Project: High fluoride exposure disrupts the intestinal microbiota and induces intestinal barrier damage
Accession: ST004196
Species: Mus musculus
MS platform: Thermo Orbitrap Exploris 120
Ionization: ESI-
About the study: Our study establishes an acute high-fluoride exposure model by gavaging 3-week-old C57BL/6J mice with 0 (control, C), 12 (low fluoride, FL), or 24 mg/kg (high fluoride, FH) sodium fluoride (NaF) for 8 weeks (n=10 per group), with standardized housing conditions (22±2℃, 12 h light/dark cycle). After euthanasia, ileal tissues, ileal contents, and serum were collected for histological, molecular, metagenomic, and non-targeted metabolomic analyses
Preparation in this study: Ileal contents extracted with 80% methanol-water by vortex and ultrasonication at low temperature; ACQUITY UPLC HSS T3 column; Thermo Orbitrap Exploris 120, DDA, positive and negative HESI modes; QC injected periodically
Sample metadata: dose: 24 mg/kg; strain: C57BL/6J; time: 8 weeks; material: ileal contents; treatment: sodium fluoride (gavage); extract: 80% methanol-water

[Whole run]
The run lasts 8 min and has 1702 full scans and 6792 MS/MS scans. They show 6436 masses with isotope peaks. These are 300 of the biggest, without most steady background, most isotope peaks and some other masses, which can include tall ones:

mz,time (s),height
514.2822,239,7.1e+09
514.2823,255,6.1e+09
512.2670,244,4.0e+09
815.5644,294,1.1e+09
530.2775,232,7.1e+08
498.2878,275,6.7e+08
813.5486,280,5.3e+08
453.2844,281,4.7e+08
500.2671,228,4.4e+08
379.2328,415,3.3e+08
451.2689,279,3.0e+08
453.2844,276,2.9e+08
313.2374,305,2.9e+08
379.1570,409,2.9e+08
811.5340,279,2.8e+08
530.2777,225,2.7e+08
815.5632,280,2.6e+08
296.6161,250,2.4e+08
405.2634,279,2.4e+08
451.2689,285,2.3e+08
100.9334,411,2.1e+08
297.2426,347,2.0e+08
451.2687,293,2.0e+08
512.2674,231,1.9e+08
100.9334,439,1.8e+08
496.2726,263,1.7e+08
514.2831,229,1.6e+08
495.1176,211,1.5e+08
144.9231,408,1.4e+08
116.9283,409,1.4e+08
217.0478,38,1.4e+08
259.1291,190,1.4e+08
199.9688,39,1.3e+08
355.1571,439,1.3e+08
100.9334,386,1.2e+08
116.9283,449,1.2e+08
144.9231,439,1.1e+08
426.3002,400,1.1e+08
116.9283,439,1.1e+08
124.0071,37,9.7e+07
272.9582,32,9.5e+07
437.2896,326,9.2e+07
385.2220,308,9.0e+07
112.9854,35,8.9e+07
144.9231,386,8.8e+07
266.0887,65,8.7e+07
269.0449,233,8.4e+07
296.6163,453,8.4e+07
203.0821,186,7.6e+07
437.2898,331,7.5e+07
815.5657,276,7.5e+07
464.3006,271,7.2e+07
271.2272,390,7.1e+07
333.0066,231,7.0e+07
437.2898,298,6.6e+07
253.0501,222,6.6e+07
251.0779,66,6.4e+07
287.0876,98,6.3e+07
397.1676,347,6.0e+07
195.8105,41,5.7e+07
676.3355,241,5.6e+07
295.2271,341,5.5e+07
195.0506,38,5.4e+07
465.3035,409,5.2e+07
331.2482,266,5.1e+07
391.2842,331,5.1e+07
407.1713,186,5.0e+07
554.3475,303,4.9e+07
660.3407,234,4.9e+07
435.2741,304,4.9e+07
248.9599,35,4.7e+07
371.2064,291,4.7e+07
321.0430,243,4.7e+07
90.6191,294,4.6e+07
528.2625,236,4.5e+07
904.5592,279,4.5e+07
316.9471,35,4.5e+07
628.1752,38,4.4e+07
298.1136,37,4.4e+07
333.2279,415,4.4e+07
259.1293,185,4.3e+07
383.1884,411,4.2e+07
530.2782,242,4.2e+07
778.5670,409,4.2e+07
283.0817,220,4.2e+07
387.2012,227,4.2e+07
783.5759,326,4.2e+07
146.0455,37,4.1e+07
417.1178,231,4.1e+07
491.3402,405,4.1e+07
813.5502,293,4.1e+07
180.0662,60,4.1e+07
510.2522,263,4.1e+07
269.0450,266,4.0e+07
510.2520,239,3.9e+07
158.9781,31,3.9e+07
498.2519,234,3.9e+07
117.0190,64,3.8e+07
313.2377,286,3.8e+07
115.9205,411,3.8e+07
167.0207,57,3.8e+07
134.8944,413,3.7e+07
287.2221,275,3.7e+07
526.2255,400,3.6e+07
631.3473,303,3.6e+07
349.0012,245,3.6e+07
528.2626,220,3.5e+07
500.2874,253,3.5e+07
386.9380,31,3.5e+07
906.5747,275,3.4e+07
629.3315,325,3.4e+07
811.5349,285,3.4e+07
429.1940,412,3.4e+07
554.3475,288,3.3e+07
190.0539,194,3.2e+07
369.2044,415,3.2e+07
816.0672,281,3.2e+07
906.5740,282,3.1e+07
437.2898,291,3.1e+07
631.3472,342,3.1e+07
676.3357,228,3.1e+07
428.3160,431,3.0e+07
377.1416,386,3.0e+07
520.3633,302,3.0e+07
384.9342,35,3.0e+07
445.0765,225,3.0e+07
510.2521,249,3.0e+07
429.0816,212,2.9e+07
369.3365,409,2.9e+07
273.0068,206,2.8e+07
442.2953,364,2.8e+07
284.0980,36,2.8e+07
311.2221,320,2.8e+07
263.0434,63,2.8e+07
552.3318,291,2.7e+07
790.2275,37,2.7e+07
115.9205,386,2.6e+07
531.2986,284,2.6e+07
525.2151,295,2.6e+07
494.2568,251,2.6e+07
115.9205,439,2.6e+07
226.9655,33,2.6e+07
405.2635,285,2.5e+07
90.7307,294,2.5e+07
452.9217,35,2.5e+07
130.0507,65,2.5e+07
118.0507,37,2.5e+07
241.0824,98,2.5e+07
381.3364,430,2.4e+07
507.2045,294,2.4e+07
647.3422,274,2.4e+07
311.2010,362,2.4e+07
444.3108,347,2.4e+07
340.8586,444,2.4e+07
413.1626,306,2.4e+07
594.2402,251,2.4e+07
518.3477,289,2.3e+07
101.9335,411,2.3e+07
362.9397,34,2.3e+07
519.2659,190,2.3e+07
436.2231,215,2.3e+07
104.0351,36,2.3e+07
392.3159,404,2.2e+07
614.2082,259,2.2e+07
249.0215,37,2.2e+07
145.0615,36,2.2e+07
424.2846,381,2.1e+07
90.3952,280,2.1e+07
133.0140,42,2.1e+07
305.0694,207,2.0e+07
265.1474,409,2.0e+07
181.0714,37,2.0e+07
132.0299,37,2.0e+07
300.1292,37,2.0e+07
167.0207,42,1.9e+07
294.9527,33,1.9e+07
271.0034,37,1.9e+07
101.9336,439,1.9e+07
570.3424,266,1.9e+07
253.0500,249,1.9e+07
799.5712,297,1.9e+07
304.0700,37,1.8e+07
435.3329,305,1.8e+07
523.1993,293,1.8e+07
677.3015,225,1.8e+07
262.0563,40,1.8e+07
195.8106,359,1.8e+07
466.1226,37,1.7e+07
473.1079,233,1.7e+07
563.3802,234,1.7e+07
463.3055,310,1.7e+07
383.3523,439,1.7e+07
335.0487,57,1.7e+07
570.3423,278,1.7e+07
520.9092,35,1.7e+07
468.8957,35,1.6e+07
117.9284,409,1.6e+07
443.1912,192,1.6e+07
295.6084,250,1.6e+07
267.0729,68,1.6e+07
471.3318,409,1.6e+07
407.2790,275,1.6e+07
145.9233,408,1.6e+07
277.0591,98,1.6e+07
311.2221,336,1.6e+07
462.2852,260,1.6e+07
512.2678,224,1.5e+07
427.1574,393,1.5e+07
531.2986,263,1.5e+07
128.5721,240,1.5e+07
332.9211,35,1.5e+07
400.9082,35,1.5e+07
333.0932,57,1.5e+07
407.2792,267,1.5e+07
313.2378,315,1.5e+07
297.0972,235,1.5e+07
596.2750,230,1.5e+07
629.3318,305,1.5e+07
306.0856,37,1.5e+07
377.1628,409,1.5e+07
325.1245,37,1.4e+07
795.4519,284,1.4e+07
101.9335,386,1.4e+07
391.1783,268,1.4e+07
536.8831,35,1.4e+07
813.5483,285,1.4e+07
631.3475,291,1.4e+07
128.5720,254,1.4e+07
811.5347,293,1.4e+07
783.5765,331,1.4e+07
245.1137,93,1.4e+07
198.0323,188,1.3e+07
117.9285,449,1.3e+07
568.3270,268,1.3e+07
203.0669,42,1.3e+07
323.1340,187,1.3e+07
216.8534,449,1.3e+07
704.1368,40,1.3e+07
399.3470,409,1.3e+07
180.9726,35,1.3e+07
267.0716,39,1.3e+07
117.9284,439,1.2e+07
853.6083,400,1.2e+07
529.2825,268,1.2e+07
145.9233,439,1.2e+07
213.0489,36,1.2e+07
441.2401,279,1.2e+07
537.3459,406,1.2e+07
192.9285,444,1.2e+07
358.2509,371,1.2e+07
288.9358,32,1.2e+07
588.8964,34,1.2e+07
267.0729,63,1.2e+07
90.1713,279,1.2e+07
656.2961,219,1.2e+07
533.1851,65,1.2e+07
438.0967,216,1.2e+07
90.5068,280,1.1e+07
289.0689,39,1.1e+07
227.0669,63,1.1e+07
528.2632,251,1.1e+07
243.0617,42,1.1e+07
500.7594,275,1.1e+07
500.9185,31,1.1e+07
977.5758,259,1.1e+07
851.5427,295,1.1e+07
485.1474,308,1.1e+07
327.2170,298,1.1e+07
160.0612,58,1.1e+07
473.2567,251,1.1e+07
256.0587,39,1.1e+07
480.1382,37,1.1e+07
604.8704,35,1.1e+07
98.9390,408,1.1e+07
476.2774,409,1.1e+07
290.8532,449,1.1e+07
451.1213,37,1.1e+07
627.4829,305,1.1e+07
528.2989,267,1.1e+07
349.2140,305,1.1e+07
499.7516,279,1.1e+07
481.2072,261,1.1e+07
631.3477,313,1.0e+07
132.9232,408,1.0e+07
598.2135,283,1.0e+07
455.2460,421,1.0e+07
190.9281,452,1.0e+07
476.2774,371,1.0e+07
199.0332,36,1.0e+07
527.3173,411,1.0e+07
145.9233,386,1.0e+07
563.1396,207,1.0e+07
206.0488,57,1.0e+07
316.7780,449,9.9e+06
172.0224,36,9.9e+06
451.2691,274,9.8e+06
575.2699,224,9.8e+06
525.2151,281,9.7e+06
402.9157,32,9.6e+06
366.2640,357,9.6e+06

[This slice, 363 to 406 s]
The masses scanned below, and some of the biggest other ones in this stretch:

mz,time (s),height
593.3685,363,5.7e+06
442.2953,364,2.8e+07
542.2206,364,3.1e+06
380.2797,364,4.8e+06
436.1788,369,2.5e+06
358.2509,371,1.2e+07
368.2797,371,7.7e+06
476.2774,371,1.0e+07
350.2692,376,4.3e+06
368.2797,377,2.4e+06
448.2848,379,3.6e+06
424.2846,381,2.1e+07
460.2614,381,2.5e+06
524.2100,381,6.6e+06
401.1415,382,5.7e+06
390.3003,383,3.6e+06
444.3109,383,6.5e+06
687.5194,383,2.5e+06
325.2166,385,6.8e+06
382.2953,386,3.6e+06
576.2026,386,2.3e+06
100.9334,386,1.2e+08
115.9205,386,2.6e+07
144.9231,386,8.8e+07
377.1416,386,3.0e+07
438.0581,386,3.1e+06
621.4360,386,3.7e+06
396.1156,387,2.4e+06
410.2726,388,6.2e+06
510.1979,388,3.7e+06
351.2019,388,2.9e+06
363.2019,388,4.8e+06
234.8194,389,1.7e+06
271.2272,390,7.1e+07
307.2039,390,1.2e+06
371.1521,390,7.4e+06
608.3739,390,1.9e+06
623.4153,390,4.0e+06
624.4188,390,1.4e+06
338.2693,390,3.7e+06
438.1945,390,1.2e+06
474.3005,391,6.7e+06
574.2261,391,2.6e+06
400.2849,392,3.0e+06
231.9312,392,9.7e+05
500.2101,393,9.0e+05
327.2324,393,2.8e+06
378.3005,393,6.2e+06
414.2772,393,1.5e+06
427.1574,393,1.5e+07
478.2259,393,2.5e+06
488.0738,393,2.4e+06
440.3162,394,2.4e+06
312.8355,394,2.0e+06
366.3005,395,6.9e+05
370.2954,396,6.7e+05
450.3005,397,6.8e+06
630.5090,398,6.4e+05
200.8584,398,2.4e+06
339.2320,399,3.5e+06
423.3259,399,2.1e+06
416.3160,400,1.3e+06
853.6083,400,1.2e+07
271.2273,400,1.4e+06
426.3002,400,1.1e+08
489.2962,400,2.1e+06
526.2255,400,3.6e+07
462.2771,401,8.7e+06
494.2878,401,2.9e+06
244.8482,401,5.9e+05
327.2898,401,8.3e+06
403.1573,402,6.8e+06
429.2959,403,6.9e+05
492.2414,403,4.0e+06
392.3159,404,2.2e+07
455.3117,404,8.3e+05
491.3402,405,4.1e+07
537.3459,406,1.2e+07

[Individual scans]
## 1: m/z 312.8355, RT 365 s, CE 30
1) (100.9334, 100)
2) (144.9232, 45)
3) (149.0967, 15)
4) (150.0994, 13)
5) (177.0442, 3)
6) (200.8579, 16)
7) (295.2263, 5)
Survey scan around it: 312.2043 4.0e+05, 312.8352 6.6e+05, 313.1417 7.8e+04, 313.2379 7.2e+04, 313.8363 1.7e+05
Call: Likely inorganic or metal-containing ion.

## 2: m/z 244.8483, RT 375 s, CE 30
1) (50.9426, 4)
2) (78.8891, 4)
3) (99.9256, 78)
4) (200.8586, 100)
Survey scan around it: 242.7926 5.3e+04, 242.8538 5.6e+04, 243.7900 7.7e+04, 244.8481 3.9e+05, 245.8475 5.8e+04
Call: Likely inorganic or metal-containing ion.

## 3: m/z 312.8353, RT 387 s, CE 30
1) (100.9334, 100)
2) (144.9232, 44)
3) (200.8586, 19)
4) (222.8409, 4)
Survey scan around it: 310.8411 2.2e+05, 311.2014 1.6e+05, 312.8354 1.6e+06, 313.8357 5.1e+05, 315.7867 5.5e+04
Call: Likely inorganic or metal-containing ion.

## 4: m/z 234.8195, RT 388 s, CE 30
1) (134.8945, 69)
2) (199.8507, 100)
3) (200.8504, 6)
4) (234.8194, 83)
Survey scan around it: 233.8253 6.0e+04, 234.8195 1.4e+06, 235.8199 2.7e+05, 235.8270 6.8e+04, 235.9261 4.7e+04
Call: Likely inorganic or metal-containing ion.

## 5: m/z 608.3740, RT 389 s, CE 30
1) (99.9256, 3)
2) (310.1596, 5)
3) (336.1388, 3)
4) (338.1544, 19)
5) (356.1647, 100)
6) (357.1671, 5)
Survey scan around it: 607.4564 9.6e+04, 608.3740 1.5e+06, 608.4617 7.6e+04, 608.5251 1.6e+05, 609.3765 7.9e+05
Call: Tentative formulas, best first: C40H50NO4- 0.71. If right, neutral C40H51NO4, [M-H]-. Assuming C40H50NO4-: assigned ions: 356.1647 C24H22NO2-, 338.1544 C24H20NO-, 310.1596 C23H20N-.

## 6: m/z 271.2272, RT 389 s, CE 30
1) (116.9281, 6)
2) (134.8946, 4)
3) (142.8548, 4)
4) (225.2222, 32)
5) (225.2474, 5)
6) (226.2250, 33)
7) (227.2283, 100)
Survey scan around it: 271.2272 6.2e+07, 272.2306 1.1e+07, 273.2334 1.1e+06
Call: Ion formula C16H31O3-; adduct and structure open. Some main peaks are unassigned, so the spectrum may be mixed.

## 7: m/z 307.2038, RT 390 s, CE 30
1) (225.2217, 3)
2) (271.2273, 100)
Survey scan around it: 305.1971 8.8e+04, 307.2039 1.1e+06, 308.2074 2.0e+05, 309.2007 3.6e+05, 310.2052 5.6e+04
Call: Tentatively hydroxyhexadecanoate, CCCCCCCCCCCCCCC(O)C(=O)O or a related isomer (C16H32O3, [M+Cl]-). Likely class: Fatty Acyls.
Assigned peaks:
- m/z 271.2273 C16H31O3- (loss of HCl)
Ranked candidates for C16H32O3 [M+Cl]-:
- hydroxyhexadecanoate, CCCCCCCCCCCCCCC(O)C(=O)O 28%
- 7-hydroxyhexadecanoic acid, CCCCCCCCCC(O)CCCCCC(=O)O 9%
- 16-hydroxypalmitic acid, O=C(O)CCCCCCCCCCCCCCCO 9%
- none of these 54%

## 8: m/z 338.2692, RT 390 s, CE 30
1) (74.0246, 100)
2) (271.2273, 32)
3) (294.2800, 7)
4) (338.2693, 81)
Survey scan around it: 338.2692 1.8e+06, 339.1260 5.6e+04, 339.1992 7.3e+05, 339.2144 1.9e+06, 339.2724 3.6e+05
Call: Ion C20H36NO3-, likely [M-H]- of C20H37NO3; structure open.
Assigned peaks:
- m/z 74.0246 C2H4NO2-
- m/z 271.2273 C16H31O3- (loss of C4H5N)
- m/z 294.2800 C19H36NO- (loss of CO2)
- m/z 338.2693 C20H36NO3- (precursor)

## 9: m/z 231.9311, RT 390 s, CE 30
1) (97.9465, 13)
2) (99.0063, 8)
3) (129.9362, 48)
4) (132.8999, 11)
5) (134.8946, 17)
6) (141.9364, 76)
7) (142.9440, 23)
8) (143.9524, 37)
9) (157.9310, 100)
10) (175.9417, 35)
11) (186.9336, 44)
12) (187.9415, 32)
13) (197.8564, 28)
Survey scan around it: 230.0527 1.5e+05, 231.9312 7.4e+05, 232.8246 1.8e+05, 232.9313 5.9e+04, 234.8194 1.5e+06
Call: Likely inorganic or metal-containing ion.

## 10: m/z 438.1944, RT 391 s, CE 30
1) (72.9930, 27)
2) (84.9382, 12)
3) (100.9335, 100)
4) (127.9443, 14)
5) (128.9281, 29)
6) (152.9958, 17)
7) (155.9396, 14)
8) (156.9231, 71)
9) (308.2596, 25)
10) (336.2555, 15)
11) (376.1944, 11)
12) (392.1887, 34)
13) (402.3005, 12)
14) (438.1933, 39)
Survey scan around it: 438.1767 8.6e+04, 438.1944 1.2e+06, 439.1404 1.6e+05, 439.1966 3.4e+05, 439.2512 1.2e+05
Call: Losses from the precursor: CH2O2 to 392.1887.

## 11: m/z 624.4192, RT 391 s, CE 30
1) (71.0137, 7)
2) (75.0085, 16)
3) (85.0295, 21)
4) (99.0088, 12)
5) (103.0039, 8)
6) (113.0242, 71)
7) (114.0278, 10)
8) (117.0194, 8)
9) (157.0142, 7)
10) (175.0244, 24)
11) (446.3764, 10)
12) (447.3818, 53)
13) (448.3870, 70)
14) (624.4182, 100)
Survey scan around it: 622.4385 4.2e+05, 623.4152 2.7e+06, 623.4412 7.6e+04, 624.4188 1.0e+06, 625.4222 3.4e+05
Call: Ion formula C35H59O9-; adduct and structure open. The selected precursor is its M+1 isotope peak.

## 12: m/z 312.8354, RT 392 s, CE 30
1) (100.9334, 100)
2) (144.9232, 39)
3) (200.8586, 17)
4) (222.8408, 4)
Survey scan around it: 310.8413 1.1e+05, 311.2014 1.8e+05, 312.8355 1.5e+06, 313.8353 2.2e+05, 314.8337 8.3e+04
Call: Likely inorganic or metal-containing ion.

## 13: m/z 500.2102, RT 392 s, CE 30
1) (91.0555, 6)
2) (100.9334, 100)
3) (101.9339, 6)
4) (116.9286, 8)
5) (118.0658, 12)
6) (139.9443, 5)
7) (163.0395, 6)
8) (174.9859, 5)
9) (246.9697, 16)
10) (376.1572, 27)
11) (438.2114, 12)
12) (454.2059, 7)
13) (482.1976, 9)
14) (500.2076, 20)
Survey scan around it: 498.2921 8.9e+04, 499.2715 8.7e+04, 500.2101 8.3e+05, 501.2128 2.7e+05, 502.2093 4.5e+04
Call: Unknown.

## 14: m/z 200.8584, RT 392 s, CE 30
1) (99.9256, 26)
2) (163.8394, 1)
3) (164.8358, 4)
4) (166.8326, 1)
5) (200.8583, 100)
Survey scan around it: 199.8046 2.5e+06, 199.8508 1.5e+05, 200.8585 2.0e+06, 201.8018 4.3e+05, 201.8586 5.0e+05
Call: Likely inorganic or metal-containing ion.

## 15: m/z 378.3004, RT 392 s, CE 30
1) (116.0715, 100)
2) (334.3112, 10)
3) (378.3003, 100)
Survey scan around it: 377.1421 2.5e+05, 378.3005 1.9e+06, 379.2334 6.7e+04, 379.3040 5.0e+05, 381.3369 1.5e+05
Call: Tentatively the lipid FA 18:2 amide of valine (C23H41NO3, [M-H]-).
Assigned peaks:
- m/z 116.0715 C5H10NO2-
- m/z 334.3112 C22H40NO- (loss of CO2)
- m/z 378.3003 C23H40NO3- (precursor)

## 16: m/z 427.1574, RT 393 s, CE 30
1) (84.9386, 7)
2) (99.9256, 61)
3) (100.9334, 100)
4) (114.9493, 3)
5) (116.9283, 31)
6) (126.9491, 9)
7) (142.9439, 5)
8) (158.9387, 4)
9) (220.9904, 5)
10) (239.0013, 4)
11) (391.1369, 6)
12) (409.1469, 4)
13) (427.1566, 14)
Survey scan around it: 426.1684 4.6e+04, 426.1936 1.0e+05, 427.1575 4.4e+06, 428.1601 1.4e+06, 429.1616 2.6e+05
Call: Probably not a sample metabolite as such: iron adduct ion, FeC15H35N2O6S-.

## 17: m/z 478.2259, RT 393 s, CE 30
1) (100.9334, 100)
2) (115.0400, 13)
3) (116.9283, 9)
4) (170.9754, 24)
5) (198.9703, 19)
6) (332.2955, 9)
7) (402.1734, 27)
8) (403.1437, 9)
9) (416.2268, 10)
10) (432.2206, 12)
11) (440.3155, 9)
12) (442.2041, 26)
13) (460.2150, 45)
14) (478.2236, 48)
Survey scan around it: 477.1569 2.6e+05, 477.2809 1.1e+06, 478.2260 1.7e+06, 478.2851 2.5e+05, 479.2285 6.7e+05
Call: Losses from the precursor: H2O to 460.2150, 2 H2O to 442.2041, CH2O2 to 432.2206.

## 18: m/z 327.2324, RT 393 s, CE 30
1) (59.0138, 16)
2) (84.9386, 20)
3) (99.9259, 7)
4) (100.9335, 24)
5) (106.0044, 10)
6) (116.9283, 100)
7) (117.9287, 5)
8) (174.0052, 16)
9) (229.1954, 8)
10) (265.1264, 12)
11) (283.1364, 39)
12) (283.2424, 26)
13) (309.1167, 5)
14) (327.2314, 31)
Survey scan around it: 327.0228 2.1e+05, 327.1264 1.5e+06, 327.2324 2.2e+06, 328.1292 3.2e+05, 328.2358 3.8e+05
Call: Ion formula C22H31O2-; adduct and structure open.

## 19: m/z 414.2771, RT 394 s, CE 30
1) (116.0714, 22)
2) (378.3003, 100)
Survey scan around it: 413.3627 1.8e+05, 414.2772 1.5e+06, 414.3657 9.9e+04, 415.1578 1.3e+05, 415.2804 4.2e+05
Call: Comes out with scan 15, and the two masses fit one molecule, C23H41NO3, as [M-H]- there and [M+Cl]- here. That would make the ion C23H41ClNO3-.
Assigned peaks:
- m/z 116.0714 C5H10NO2-
- m/z 378.3003 C23H40NO3- (loss of HCl)

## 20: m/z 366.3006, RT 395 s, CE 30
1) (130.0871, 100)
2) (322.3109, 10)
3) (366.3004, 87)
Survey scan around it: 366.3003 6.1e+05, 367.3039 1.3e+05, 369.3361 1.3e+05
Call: Ion C22H40NO3-, likely [M-H]- of C22H41NO3; structure open. Likely class: Carboxylic acids and derivatives.
Assigned peaks:
- m/z 130.0871 C6H12NO2-
- m/z 322.3109 C21H40NO- (loss of CO2)
- m/z 366.3004 C22H40NO3- (precursor)

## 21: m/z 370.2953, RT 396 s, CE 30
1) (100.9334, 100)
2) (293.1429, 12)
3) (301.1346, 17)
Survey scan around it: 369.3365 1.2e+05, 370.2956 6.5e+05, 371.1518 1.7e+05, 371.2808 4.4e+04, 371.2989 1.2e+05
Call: Tentative composition C21H40NO4-. Some main peaks are unassigned, so the spectrum may be mixed.

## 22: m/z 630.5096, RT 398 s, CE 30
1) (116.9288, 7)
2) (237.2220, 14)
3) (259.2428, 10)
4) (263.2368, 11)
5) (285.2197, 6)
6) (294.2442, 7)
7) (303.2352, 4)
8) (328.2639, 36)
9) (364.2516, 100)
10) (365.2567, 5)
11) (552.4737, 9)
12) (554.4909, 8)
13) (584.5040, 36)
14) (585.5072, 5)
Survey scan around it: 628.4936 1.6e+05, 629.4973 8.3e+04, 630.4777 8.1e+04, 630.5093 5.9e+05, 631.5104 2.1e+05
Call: Ion formula C39H68NO5-; adduct and structure open.

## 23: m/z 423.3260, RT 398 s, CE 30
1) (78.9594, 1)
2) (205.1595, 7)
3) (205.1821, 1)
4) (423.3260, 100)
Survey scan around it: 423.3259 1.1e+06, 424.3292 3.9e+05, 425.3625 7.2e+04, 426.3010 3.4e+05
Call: Ion C29H43O2-, likely [M-H]- of C29H44O2; structure open. Likely class: Benzene and substituted derivatives.
Assigned peaks:
- m/z 205.1595 C14H21O-
- m/z 423.3260 C29H43O2- (precursor)

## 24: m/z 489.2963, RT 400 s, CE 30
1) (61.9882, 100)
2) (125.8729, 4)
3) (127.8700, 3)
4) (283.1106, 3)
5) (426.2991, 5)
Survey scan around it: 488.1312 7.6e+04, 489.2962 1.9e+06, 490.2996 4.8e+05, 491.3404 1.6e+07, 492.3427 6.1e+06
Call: Tentative composition C29H43ClNO3-. The selected precursor is its M+1 isotope peak.

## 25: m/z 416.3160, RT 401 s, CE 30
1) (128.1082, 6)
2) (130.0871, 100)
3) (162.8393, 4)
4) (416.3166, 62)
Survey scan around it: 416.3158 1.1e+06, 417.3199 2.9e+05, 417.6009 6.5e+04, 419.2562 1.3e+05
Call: Tentatively the lipid FA 20:4 amide of norleucine (C26H43NO3, [M-H]-).
Assigned peaks:
- m/z 128.1082 C7H14NO-
- m/z 130.0871 C6H12NO2-
- m/z 416.3166 C26H42NO3- (precursor)

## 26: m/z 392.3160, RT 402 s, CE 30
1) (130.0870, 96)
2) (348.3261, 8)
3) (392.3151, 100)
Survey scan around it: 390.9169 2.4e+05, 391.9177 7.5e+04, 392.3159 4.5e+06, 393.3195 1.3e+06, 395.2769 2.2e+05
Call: Likely the lipid FA 18:2 amide of leucine (C24H43NO3, [M-H]-).
Assigned peaks:
- m/z 130.0870 C6H12NO2-
- m/z 348.3261 C23H42NO- (loss of CO2)
- m/z 392.3151 C24H42NO3- (precursor)

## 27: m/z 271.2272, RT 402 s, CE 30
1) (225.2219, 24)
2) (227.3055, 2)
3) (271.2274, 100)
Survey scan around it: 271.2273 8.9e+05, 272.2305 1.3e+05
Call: Ion formula C16H31O3-; adduct and structure open. Likely class: Fatty Acyls. A better scan would help confirm this.
Assigned peaks:
- m/z 225.2219 C15H29O- (loss of CH2O2)
- m/z 271.2274 C16H31O3- (precursor)

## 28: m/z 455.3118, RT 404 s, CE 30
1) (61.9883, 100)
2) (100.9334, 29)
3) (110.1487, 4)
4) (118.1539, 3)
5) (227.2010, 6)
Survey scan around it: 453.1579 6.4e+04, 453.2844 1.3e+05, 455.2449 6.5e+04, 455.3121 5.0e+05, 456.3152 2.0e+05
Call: Appears at about the same time as scan 26, and together they fit one molecule, C24H43NO3, as [M-H]- there and [M+NO3]- here. Without that clue: Tentative formulas, best first: C24H43N2O6- 0.68.

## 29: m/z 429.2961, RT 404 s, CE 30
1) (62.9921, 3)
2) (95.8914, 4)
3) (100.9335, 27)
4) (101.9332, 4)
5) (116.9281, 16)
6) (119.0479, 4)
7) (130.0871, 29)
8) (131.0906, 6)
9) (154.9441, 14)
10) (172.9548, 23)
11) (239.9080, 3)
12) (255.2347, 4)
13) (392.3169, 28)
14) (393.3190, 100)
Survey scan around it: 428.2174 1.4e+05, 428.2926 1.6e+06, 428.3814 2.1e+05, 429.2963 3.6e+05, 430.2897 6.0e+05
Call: Losses from the precursor: HCl to 393.3190.

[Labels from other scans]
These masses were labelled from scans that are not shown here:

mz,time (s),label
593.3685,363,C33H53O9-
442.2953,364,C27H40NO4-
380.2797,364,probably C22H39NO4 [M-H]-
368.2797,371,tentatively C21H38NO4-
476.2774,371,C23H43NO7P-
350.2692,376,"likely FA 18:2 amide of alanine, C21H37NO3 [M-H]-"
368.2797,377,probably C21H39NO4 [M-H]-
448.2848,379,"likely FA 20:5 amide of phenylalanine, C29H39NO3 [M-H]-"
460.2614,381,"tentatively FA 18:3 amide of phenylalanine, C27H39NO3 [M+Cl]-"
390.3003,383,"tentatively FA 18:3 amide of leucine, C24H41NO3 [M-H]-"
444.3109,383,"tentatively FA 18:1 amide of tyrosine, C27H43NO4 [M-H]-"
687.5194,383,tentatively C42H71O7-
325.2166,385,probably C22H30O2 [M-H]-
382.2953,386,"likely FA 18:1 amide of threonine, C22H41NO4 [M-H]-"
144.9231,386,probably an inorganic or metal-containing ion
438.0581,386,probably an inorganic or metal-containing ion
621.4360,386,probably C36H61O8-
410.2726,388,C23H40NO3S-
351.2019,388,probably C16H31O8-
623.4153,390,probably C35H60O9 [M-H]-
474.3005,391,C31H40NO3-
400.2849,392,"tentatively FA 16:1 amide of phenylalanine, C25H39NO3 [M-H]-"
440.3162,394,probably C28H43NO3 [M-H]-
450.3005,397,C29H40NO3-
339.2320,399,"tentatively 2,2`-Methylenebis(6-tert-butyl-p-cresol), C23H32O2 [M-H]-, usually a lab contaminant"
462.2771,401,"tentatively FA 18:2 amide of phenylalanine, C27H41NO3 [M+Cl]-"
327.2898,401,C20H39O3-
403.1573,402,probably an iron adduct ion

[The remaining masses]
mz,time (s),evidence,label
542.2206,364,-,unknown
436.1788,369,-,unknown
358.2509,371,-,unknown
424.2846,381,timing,probably [M-H]- of the molecule that gives 460.2614 (tentatively FA 18:3 amide of phenylalanine)
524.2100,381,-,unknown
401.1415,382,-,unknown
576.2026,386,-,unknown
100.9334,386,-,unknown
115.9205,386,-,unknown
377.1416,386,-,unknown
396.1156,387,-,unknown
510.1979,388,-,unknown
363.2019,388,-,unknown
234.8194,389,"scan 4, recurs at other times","probably an inorganic or metal-containing ion (perhaps background, or a peak's tail)"
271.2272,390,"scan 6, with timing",probably [M-H]- of the molecule that gives 307.2039 (tentatively hydroxyhexadecanoate or an isomer)
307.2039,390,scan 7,"tentatively hydroxyhexadecanoate or an isomer, C16H32O3 [M+Cl]-"
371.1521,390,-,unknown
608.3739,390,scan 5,unknown
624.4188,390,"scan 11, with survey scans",probably an isotope peak of 623.4153
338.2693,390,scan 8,probably C20H37NO3 [M-H]-
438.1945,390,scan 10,unknown
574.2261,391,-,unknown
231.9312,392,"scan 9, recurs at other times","probably an inorganic or metal-containing ion (perhaps background, or a peak's tail)"
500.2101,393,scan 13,unknown
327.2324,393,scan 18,probably C22H31O2-
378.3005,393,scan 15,"tentatively FA 18:2 amide of valine, C23H41NO3 [M-H]-"
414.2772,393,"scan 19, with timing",probably [M+Cl]- of the molecule that gives 378.3005 (tentatively FA 18:2 amide of valine)
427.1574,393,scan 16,probably an iron adduct ion
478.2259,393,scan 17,unknown
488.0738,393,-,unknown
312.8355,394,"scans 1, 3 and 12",probably an inorganic or metal-containing ion
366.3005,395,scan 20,probably C22H41NO3 [M-H]-
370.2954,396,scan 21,tentatively C21H40NO4- (the spectrum may be mixed)
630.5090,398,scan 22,probably C39H68NO5-
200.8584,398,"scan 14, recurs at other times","probably an inorganic or metal-containing ion (perhaps background, or a peak's tail)"
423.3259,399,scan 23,probably C29H44O2 [M-H]-
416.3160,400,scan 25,"tentatively FA 20:4 amide of norleucine, C26H43NO3 [M-H]-"
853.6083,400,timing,probably [2M-H]- of the molecule that gives 462.2771 (tentatively FA 18:2 amide of phenylalanine)
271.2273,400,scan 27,probably C16H31O3-
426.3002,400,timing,probably [M-H]- of the molecule that gives 462.2771 (tentatively FA 18:2 amide of phenylalanine)
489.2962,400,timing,probably [M+NO3]- of the molecule that gives 462.2771 (tentatively FA 18:2 amide of phenylalanine)
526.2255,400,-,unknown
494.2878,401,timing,probably [M-H+HCOONa]- of the molecule that gives 462.2771 (tentatively FA 18:2 amide of phenylalanine)
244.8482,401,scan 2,probably an inorganic or metal-containing ion
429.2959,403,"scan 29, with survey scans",probably an isotope peak of 428.2926
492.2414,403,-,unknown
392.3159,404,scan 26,"likely FA 18:2 amide of leucine, C24H43NO3 [M-H]-"
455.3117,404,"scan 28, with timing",probably [M+NO3]- of the molecule that gives 392.3159 (likely FA 18:2 amide of leucine)
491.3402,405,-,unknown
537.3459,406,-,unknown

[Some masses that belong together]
- At 381 s, 2 masses probably come from one molecule, tentatively FA 18:3 amide of phenylalanine (C27H39NO3): 460.2614 [M+Cl]- and 424.2846 [M-H]-.
- At 390 s, 2 masses probably come from one molecule, tentatively hydroxyhexadecanoate or an isomer (C16H32O3): 307.2039 [M+Cl]- and 271.2272 [M-H]-.
- At 393 s, 2 masses probably come from one molecule, tentatively FA 18:2 amide of valine (C23H41NO3): 378.3005 [M-H]- and 414.2772 [M+Cl]-.
- At 401 s, 5 masses probably come from one molecule, tentatively FA 18:2 amide of phenylalanine (C27H41NO3): 462.2771 [M+Cl]-, 426.3002 [M-H]-, 489.2962 [M+NO3]-, 494.2878 [M-H+HCOONa]- and 853.6083 [2M-H]-.
- At 404 s, 2 masses probably come from one molecule, likely FA 18:2 amide of leucine (C24H43NO3): 392.3159 [M-H]- and 455.3117 [M+NO3]-.